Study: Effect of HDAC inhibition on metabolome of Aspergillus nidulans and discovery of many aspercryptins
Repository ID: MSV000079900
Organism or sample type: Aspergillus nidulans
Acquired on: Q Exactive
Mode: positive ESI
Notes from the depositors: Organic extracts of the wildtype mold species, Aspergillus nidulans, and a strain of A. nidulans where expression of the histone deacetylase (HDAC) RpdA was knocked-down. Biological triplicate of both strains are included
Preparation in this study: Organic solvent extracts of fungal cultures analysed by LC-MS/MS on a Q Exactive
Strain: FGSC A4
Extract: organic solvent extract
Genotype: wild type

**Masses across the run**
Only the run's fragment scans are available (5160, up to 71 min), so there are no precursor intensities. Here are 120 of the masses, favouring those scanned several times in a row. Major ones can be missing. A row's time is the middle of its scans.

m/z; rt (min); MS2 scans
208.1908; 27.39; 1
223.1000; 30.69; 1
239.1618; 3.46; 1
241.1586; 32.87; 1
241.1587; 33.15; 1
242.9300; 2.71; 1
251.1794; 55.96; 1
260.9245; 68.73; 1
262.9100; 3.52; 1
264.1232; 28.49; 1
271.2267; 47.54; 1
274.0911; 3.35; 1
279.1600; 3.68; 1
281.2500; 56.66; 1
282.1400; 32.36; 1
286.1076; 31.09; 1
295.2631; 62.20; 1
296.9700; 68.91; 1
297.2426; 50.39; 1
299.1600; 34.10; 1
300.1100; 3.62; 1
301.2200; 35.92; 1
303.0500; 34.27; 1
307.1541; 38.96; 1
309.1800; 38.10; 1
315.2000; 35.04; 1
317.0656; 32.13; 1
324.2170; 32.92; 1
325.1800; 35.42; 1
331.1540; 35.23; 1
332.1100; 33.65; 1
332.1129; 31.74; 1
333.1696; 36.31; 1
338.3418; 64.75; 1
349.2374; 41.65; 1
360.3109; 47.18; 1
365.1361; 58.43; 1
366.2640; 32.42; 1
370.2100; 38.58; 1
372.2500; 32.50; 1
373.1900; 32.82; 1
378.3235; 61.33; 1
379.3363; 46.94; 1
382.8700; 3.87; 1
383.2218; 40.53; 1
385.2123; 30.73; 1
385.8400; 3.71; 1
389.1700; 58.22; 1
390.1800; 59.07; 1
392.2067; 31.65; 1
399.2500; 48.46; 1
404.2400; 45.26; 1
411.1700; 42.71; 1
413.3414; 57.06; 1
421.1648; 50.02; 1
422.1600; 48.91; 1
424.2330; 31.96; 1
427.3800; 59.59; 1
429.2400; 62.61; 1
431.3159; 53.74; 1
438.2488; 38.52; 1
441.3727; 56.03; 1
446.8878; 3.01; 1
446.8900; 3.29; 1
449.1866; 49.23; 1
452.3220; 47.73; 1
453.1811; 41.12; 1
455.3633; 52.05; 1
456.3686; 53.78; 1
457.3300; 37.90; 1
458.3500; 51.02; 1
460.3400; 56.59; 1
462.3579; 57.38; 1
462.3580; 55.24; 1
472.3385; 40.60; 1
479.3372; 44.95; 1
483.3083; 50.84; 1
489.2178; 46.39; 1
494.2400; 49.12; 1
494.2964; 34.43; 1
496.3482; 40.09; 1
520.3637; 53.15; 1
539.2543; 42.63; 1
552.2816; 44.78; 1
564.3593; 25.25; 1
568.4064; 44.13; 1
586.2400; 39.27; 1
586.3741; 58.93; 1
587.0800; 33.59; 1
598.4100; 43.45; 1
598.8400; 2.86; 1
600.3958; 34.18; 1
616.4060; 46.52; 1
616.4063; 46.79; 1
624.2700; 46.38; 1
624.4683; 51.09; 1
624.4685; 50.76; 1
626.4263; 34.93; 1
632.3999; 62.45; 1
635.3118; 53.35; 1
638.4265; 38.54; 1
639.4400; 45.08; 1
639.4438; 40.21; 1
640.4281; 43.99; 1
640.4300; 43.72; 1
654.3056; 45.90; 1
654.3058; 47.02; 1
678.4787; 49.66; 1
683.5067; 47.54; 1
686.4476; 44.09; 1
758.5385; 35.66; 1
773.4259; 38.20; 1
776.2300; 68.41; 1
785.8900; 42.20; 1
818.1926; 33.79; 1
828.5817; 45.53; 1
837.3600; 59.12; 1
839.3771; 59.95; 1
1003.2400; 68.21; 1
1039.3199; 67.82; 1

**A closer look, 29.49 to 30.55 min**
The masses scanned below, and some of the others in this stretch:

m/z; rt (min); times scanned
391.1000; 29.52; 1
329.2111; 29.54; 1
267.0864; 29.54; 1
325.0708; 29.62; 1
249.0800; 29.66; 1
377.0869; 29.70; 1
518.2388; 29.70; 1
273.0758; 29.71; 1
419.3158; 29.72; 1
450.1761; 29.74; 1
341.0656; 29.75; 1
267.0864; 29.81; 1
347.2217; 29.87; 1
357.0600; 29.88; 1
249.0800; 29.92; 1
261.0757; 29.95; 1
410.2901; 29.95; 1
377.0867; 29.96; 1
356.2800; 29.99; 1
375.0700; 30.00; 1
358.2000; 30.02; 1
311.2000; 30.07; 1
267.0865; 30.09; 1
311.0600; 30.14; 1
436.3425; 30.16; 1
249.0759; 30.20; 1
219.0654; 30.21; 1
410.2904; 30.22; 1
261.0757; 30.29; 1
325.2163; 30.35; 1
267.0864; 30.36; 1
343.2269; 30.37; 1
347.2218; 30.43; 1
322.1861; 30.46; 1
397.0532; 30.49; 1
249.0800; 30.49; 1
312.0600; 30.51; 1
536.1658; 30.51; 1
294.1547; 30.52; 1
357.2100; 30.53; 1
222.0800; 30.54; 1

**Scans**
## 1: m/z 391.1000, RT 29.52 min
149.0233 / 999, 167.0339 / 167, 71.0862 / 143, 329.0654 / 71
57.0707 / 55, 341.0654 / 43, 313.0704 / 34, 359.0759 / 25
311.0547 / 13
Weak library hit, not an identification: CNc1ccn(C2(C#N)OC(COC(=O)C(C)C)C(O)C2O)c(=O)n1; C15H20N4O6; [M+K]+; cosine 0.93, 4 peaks. Ranked ion formulas (unconfirmed): C17H20NaO9+ 0.77; C14H24KO10+ 0.08. The first would be C17H20O9 as [M+Na]+. Assuming C17H20NaO9+: fragments: 167.0339 C8H7O4+, 149.0233 C8H5O3+, 71.0862 C5H11+, 57.0707 C4H9+.

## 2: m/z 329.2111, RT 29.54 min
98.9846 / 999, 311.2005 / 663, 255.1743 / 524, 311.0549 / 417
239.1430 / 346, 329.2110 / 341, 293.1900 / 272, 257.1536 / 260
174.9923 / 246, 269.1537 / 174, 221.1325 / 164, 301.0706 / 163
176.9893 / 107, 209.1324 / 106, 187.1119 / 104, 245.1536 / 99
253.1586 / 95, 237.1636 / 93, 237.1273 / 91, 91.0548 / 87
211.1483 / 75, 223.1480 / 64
Composition C21H29O3+; not identified further. Confidence 1.00.
Peak formulas, by exact mass: 91.0548 = C7H7+; 187.1119 = C13H15O+; 209.1324 = C16H17+; 211.1483 = C16H19+; 223.1480 = C17H19+; 237.1636 = C18H21+; 239.1430 = C17H19O+; 245.1536 = C16H21O2+; 253.1586 = C18H21O+; 255.1743 = C18H23O+; 257.1536 = C17H21O2+; 269.1537 = C18H21O2+; 293.1900 = C21H25O+; 311.2005 = C21H27O2+; 329.2110 = C21H29O3+ (precursor)

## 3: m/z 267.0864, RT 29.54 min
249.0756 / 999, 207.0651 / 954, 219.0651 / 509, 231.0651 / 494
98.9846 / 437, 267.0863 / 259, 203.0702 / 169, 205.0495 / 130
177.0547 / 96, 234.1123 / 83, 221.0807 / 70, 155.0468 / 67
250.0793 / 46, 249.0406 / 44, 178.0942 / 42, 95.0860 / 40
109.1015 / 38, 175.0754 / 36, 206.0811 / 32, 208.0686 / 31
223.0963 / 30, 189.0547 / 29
Likely formula C13H14O6 ([M+H]+, ion C13H15O6+). Confidence 0.84.
Peak formulas, by exact mass: 95.0860 = C7H11+; 177.0547 = C10H9O3+; 203.0702 = C12H11O3+; 205.0495 = C11H9O4+; 207.0651 = C11H11O4+; 219.0651 = C12H11O4+; 221.0807 = C12H13O4+; 231.0651 = C13H11O4+; 249.0756 = C13H13O5+; 267.0863 = C13H15O6+ (precursor)

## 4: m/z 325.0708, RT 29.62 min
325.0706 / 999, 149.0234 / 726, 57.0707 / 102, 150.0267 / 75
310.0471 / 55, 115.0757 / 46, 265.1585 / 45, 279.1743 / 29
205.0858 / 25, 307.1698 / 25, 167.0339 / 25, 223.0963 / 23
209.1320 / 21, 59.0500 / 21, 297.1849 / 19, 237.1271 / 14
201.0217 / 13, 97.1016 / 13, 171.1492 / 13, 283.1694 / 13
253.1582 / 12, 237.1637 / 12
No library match. Ranked ion formulas (unconfirmed): C18H13O6+ 0.90. The first would be C18H12O6 as [M+H]+. By mass alone: 115.0757 C6H11O2+, 57.0707 C4H9+.

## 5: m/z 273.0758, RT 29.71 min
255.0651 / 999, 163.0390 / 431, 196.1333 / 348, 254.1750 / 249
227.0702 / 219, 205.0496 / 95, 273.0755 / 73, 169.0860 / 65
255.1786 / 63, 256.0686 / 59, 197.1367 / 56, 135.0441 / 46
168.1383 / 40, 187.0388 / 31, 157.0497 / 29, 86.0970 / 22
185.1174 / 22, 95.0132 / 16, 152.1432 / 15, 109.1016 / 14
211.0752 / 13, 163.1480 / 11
Likely formula C15H12O5 ([M+H]+, ion C15H13O5+). Confidence 0.92. Class: Benzofurans.
Chance of each structure for C15H12O5 [M+H]+: 0.19 Isopestacin, Cc1cc(O)c2c(c1)C(c1c(O)cccc1O)OC2=O; 0.15 Cc1cc(O)c2c(c1)C(=O)OC2c1c(O)cccc1O; 0.05 1,6,10-trihydroxy-8-methyl-6H-benzo[c][1]benzoxepin-11-one, Cc1cc(O)c2c(c1)C(O)Oc1cccc(O)c1C2=O; 0.03 2,3-bis(furan-2-ylmethylidene)-4-oxopentanoic acid, CC(=O)C(=Cc1ccco1)C(=Cc1ccco1)C(=O)O; 0.58 not listed
Peak formulas, by exact mass: 135.0441 = C8H7O2+; 163.0390 = C9H7O3+; 205.0496 = C11H9O4+; 227.0702 = C14H11O3+; 255.0651 = C15H11O4+; 273.0755 = C15H13O5+ (precursor)

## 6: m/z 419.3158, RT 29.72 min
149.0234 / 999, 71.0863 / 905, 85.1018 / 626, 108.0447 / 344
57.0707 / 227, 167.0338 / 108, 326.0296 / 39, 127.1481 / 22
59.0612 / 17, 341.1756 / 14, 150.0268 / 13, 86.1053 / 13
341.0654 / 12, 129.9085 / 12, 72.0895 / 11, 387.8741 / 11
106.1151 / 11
Likely formula C26H42O4 ([M+H]+, ion C26H43O4+). Confidence 0.97.
Peak formulas, by exact mass: 57.0707 = C4H9+; 71.0863 = C5H11+; 85.1018 = C6H13+; 149.0234 = C8H5O3+; 167.0338 = C8H7O4+

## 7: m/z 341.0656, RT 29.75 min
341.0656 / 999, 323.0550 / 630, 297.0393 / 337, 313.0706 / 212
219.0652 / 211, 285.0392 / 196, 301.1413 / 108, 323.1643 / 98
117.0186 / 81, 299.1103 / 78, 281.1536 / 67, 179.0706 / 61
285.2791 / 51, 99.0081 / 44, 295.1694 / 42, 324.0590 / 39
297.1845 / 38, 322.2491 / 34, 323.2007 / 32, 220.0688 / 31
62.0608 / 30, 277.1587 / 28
Composition C18H13O7+; not identified further. May be an in-source fragment. Confidence 0.99.
Peak formulas, by exact mass: 99.0081 = C4H3O3+; 117.0186 = C4H5O4+; 285.0392 = C15H9O6+; 297.0393 = C16H9O6+; 313.0706 = C17H13O6+; 323.0550 = C18H11O6+; 341.0656 = C18H13O7+ (precursor)

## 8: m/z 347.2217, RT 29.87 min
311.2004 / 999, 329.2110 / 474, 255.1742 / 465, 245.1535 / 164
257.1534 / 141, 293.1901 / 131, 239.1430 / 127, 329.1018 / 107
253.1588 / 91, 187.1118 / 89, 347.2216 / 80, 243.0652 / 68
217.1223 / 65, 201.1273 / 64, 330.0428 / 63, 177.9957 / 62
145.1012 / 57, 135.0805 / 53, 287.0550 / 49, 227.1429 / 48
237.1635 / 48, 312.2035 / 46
Likely formula C21H30O4 ([M+H]+, ion C21H31O4+). Confidence 0.84.
Peak formulas, by exact mass: 135.0805 = C9H11O+; 145.1012 = C11H13+; 187.1118 = C13H15O+; 201.1273 = C14H17O+; 217.1223 = C14H17O2+; 227.1429 = C16H19O+; 237.1635 = C18H21+; 245.1535 = C16H21O2+; 253.1588 = C18H21O+; 255.1742 = C18H23O+; 257.1534 = C17H21O2+; 293.1901 = C21H25O+; 311.2004 = C21H27O2+; 329.2110 = C21H29O3+; 347.2216 = C21H31O4+ (precursor)

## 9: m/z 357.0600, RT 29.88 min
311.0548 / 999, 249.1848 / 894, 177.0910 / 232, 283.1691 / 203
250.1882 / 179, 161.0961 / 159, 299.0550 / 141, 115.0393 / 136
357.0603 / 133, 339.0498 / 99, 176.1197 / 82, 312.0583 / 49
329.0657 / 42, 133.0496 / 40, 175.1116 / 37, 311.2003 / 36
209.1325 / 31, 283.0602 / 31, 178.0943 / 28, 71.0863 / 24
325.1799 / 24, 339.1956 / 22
Likely formula C18H12O8 ([M+H]+, ion C18H13O8+).

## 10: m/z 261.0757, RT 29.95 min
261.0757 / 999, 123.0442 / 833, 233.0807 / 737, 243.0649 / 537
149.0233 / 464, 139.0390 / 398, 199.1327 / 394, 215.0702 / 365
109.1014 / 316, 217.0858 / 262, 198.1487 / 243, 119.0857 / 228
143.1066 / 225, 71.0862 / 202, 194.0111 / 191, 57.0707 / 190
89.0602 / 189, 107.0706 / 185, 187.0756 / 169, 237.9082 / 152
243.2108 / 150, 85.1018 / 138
Likely formula C14H12O5 ([M+H]+, ion C14H13O5+). Confidence 0.84.
Peak formulas, by exact mass: 123.0442 = C7H7O2+; 139.0390 = C7H7O3+; 149.0233 = C8H5O3+; 187.0756 = C12H11O2+; 215.0702 = C13H11O3+; 217.0858 = C13H13O3+; 233.0807 = C13H13O4+; 243.0649 = C14H11O4+; 261.0757 = C14H13O5+ (precursor)

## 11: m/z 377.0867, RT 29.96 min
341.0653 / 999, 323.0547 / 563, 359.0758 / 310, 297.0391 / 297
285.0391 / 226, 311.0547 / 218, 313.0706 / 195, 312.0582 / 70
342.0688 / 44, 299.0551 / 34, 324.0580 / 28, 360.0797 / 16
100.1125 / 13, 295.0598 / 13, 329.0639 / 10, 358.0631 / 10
Composition C18H17O9+; not identified further. Confidence 1.00.
Peak formulas, by exact mass: 285.0391 = C15H9O6+; 297.0391 = C16H9O6+; 311.0547 = C17H11O6+; 313.0706 = C17H13O6+; 323.0547 = C18H11O6+; 341.0653 = C18H13O7+; 359.0758 = C18H15O8+

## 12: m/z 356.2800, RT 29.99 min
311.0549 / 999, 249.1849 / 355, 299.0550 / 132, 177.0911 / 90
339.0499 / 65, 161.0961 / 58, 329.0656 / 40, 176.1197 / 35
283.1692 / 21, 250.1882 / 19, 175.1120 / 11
Best ion formula, uncertain: C20H38NO4+. A better scan would help confirm this. Some main peaks are unassigned, so the spectrum may be mixed.

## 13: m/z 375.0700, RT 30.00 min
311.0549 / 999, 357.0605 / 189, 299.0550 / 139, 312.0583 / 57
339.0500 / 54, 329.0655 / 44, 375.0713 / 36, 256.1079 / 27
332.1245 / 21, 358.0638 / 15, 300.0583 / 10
Likely formula C18H14O9 ([M+H]+, ion C18H15O9+). Confidence 0.95.
Chance of each structure for C18H14O9 [M+H]+: 0.45 Paeciloquinone D, O=C1c2cc(O)cc(O)c2C(=O)c2c1cc(O)c(C(CCO)C(=O)O)c2O; 0.55 not listed
Peak formulas, by exact mass: 299.0550 = C16H11O6+; 311.0549 = C17H11O6+; 329.0655 = C17H13O7+; 339.0500 = C18H11O7+; 357.0605 = C18H13O8+; 375.0713 = C18H15O9+ (precursor)

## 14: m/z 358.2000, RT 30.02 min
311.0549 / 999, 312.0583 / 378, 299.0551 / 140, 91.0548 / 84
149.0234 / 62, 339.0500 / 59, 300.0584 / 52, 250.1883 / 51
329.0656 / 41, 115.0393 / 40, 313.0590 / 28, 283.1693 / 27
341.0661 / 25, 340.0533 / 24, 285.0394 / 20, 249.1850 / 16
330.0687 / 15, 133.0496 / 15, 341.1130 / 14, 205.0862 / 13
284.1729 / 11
Best ion formula, uncertain: C21H28NO4+. A better scan would help confirm this. Some main peaks are unassigned, so the spectrum may be mixed.

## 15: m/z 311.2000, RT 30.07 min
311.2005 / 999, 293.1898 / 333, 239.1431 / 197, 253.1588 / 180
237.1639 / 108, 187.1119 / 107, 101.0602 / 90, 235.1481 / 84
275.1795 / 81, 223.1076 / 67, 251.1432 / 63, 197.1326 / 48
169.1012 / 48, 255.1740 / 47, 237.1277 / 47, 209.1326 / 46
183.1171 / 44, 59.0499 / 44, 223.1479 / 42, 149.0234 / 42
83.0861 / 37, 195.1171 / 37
Composition C21H27O2+; not identified further. Confidence 0.99.
Peak formulas, by exact mass: 59.0499 = C3H7O+; 83.0861 = C6H11+; 101.0602 = C5H9O2+; 169.1012 = C13H13+; 183.1171 = C14H15+; 187.1119 = C13H15O+; 195.1171 = C15H15+; 197.1326 = C15H17+; 209.1326 = C16H17+; 223.1479 = C17H19+; 235.1481 = C18H19+; 237.1277 = C17H17O+; 237.1639 = C18H21+; 239.1431 = C17H19O+; 251.1432 = C18H19O+; 253.1588 = C18H21O+; 255.1740 = C18H23O+; 275.1795 = C21H23+; 293.1898 = C21H25O+; 311.2005 = C21H27O2+ (precursor)

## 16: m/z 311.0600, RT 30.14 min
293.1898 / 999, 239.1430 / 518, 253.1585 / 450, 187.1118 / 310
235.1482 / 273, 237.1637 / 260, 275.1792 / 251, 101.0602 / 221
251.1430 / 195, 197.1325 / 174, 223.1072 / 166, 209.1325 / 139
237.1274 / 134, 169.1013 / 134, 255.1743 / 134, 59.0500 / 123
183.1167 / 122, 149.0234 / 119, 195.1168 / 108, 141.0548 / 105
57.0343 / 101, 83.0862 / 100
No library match. Formula: undetermined. By mass alone: 169.1013 C13H13+, 141.0548 C7H9O3+, 101.0602 C5H9O2+, 83.0862 C6H11+, 59.0500 C3H7O+, 57.0343 C3H5O+.

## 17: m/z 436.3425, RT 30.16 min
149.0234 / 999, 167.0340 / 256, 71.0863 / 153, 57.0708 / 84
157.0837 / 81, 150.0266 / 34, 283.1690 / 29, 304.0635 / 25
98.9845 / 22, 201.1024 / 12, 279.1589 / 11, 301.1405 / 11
Likely formula C26H42O4 ([M+NH4]+, ion C26H46NO4+). Confidence 0.92.
Chance of each structure for C26H42O4 [M+NH4]+: 0.11 Dinonyl phthalate, CCCCCCCCCOC(=O)c1ccccc1C(=O)OCCCCCCCCC; 0.05 Octyl decyl phthalate, CCCCCCCCCCOC(=O)c1ccccc1C(=O)OCCCCCCCC; 0.04 1-O-heptyl 2-O-undecyl benzene-1,2-dicarboxylate, CCCCCCCCCCCOC(=O)c1ccccc1C(=O)OCCCCCCC; 0.03 bis(2-ethylheptyl) benzene-1,2-dicarboxylate, CCCCCC(CC)COC(=O)c1ccccc1C(=O)OCC(CC)CCCCC; 0.77 not listed
Peak formulas, by exact mass: 57.0708 = C4H9+; 71.0863 = C5H11+; 149.0234 = C8H5O3+; 167.0340 = C8H7O4+

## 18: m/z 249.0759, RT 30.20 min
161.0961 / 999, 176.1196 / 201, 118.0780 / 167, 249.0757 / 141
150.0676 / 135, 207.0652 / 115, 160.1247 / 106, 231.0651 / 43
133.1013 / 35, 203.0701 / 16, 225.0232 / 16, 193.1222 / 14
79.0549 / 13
Likely formula C13H12O5 ([M+H]+, ion C13H13O5+). Confidence 0.76.
Peak formulas, by exact mass: 118.0780 = C9H10+•; 150.0676 = C9H10O2+•; 161.0961 = C11H13O+; 207.0652 = C11H11O4+; 231.0651 = C13H11O4+; 249.0757 = C13H13O5+ (precursor)

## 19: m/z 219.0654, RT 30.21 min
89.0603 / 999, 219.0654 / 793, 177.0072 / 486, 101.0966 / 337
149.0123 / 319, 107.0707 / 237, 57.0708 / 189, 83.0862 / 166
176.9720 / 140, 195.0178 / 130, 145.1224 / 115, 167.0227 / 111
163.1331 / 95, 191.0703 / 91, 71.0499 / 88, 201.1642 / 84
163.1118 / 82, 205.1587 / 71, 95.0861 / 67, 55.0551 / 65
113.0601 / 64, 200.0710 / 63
Best ion formula, uncertain: C12H11O4+.

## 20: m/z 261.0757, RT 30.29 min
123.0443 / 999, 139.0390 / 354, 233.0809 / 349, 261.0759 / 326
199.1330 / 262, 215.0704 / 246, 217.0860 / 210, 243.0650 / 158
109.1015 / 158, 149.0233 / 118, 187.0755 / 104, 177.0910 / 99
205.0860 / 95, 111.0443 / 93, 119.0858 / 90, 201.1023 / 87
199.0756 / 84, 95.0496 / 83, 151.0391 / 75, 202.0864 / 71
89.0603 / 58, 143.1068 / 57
Composition C14H13O5+; not identified further. Confidence 0.99.
Peak formulas, by exact mass: 95.0496 = C6H7O+; 111.0443 = C6H7O2+; 123.0443 = C7H7O2+; 139.0390 = C7H7O3+; 149.0233 = C8H5O3+; 151.0391 = C8H7O3+; 177.0910 = C11H13O2+; 187.0755 = C12H11O2+; 199.0756 = C13H11O2+; 205.0860 = C12H13O3+; 215.0704 = C13H11O3+; 217.0860 = C13H13O3+; 233.0809 = C13H13O4+; 243.0650 = C14H11O4+; 261.0759 = C14H13O5+ (precursor)

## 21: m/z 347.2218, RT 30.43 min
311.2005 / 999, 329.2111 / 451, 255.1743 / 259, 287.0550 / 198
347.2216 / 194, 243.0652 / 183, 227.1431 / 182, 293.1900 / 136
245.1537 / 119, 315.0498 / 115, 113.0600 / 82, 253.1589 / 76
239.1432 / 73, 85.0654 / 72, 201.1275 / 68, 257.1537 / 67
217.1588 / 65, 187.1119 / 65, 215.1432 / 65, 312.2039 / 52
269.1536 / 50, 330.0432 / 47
Likely formula C21H30O4 ([M+H]+, ion C21H31O4+). Confidence 0.84.
Chance of each structure for C21H30O4 [M+H]+: 0.06 13,14-dehydro-15-cyclohexyl Carbaprostacyclin, O=C(O)CCCC=C1CC2CC(O)C(C#CC3(O)CCCCC3)C2C1; 0.04 Corticosterone, CC12CCC(=O)C=C1CCC1C2C(O)CC2(C)C(C(=O)CO)CCC12; 0.04 CC#CCCC(O)C=CC1C(O)CC2CC(=CCCCC(=O)O)CC21; 0.03 6beta,11alpha-Dihydroxyprogesterone, CC(=O)C1CCC2C3CC(O)C4=CC(=O)CCC4(C)C3C(O)CC12C; 0.83 not listed
Peak formulas, by exact mass: 85.0654 = C5H9O+; 113.0600 = C6H9O2+; 187.1119 = C13H15O+; 201.1275 = C14H17O+; 215.1432 = C15H19O+; 217.1588 = C15H21O+; 227.1431 = C16H19O+; 245.1537 = C16H21O2+; 253.1589 = C18H21O+; 255.1743 = C18H23O+; 257.1537 = C17H21O2+; 269.1536 = C18H21O2+; 293.1900 = C21H25O+; 311.2005 = C21H27O2+; 329.2111 = C21H29O3+; 347.2216 = C21H31O4+ (precursor)

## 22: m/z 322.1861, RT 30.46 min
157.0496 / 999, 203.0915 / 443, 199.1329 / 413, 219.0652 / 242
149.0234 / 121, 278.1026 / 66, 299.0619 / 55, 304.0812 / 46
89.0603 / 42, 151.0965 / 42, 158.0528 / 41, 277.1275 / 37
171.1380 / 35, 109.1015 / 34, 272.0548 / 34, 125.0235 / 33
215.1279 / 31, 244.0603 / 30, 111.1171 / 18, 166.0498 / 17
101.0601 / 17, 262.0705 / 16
Likely formula C14H24O7 ([M+NH4]+, ion C14H28NO7+). Confidence 0.74.
Peak formulas, by exact mass: 89.0603 = C4H9O2+; 149.0234 = C8H5O3+; 151.0965 = C6H15O4+; 157.0496 = C7H9O4+; 199.1329 = C11H19O3+; 203.0915 = C9H15O5+

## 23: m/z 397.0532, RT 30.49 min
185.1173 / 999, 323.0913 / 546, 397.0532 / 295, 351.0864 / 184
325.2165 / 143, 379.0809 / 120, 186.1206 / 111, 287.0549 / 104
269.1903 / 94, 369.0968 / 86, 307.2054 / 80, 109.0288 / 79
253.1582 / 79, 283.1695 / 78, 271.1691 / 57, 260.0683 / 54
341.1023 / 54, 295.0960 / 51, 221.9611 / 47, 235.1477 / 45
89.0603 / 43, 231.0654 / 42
Composition C18H14NaO9+; not identified further. Another ion of the same compound would help confirm this. Some main peaks are unassigned, so the spectrum may be mixed.

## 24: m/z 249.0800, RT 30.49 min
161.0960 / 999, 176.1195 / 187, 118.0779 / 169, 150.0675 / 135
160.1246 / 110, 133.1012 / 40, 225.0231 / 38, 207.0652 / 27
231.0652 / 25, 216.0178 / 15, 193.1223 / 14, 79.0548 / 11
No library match. Ranked ion formulas (unconfirmed): C13H14ClN2O+ 0.15.

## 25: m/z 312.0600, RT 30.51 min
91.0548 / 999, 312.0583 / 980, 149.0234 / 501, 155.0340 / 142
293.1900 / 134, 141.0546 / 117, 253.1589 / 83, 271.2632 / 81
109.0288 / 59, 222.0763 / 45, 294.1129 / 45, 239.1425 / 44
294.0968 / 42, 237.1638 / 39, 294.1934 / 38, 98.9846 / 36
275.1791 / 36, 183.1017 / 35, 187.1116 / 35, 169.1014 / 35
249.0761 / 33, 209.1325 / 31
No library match. Formula: undetermined. By mass alone: 109.0288 C6H5O2+, 91.0548 C7H7+. Possible markers: 91.0548 (benzyl or tropylium).

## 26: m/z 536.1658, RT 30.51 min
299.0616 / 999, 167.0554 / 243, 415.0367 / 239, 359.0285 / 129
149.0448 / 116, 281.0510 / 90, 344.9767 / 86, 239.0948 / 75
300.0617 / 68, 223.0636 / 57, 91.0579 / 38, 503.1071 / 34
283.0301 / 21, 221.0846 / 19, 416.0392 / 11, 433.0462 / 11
Likely siloxane background ion. Confidence 0.95.

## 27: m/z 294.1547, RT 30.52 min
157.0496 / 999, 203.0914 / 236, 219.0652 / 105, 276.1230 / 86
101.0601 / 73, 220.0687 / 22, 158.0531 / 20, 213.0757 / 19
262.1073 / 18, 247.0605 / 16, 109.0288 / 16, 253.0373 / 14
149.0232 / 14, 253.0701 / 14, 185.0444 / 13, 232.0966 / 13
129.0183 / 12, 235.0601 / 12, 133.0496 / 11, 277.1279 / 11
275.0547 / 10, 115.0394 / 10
Likely Triethyl citrate, CCOC(=O)CC(O)(CC(=O)OCC)C(=O)OCC or a close isomer (C12H20O7, [M+NH4]+). Confidence 0.87.
Chance of each structure for C12H20O7 [M+NH4]+: 0.42 Triethyl citrate, CCOC(=O)CC(O)(CC(=O)OCC)C(=O)OCC; 0.58 not listed
Peak formulas, by exact mass: 101.0601 = C5H9O2+; 157.0496 = C7H9O4+; 203.0914 = C9H15O5+

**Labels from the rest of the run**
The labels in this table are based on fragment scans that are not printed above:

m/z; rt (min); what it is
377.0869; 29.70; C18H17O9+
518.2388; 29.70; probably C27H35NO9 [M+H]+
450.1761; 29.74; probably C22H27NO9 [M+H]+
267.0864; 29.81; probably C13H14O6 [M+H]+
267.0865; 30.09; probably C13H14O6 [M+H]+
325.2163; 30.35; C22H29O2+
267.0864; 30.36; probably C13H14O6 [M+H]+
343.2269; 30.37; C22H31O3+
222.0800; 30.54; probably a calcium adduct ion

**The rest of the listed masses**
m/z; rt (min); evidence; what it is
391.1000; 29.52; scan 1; unknown
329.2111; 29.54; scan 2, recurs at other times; C21H29O3+ (perhaps background, or a peak's tail)
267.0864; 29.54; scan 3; probably C13H14O6 [M+H]+
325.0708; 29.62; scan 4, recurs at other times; unknown (perhaps background, or a peak's tail)
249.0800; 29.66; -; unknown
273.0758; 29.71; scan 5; probably C15H12O5 [M+H]+
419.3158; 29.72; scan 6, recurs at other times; probably C26H42O4 [M+H]+ (perhaps background, or a peak's tail)
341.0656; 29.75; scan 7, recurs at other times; C18H13O7+ (perhaps background, or a peak's tail)
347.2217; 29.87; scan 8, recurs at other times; probably C21H30O4 [M+H]+ (perhaps background, or a peak's tail)
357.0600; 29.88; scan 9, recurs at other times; probably C18H12O8 [M+H]+ (perhaps background, or a peak's tail)
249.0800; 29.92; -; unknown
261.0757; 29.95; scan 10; probably C14H12O5 [M+H]+
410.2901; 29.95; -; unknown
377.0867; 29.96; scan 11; C18H17O9+
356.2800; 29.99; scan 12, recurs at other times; tentatively C20H38NO4+ (the spectrum may be mixed) (perhaps background, or a peak's tail)
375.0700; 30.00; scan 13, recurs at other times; probably C18H14O9 [M+H]+ (perhaps background, or a peak's tail)
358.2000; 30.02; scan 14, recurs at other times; tentatively C21H28NO4+ (the spectrum may be mixed) (perhaps background, or a peak's tail)
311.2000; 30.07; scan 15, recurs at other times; C21H27O2+ (perhaps background, or a peak's tail)
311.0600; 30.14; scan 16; unknown
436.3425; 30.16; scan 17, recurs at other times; probably C26H42O4 [M+NH4]+ (perhaps background, or a peak's tail)
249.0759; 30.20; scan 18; probably C13H12O5 [M+H]+
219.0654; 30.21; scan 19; tentatively C12H11O4+
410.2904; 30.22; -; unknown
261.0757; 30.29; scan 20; C14H13O5+
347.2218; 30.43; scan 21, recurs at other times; probably C21H30O4 [M+H]+ (perhaps background, or a peak's tail)
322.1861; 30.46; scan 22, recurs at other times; probably C14H24O7 [M+NH4]+ (perhaps background, or a peak's tail)
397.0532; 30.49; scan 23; probably C18H14NaO9+ (the spectrum may be mixed)
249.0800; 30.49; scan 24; unknown
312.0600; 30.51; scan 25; unknown
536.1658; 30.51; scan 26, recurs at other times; probably a siloxane background ion (perhaps background, or a peak's tail)
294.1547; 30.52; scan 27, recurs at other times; likely Triethyl citrate or an isomer, C12H20O7 [M+NH4]+, usually a lab contaminant (perhaps background, or a peak's tail)
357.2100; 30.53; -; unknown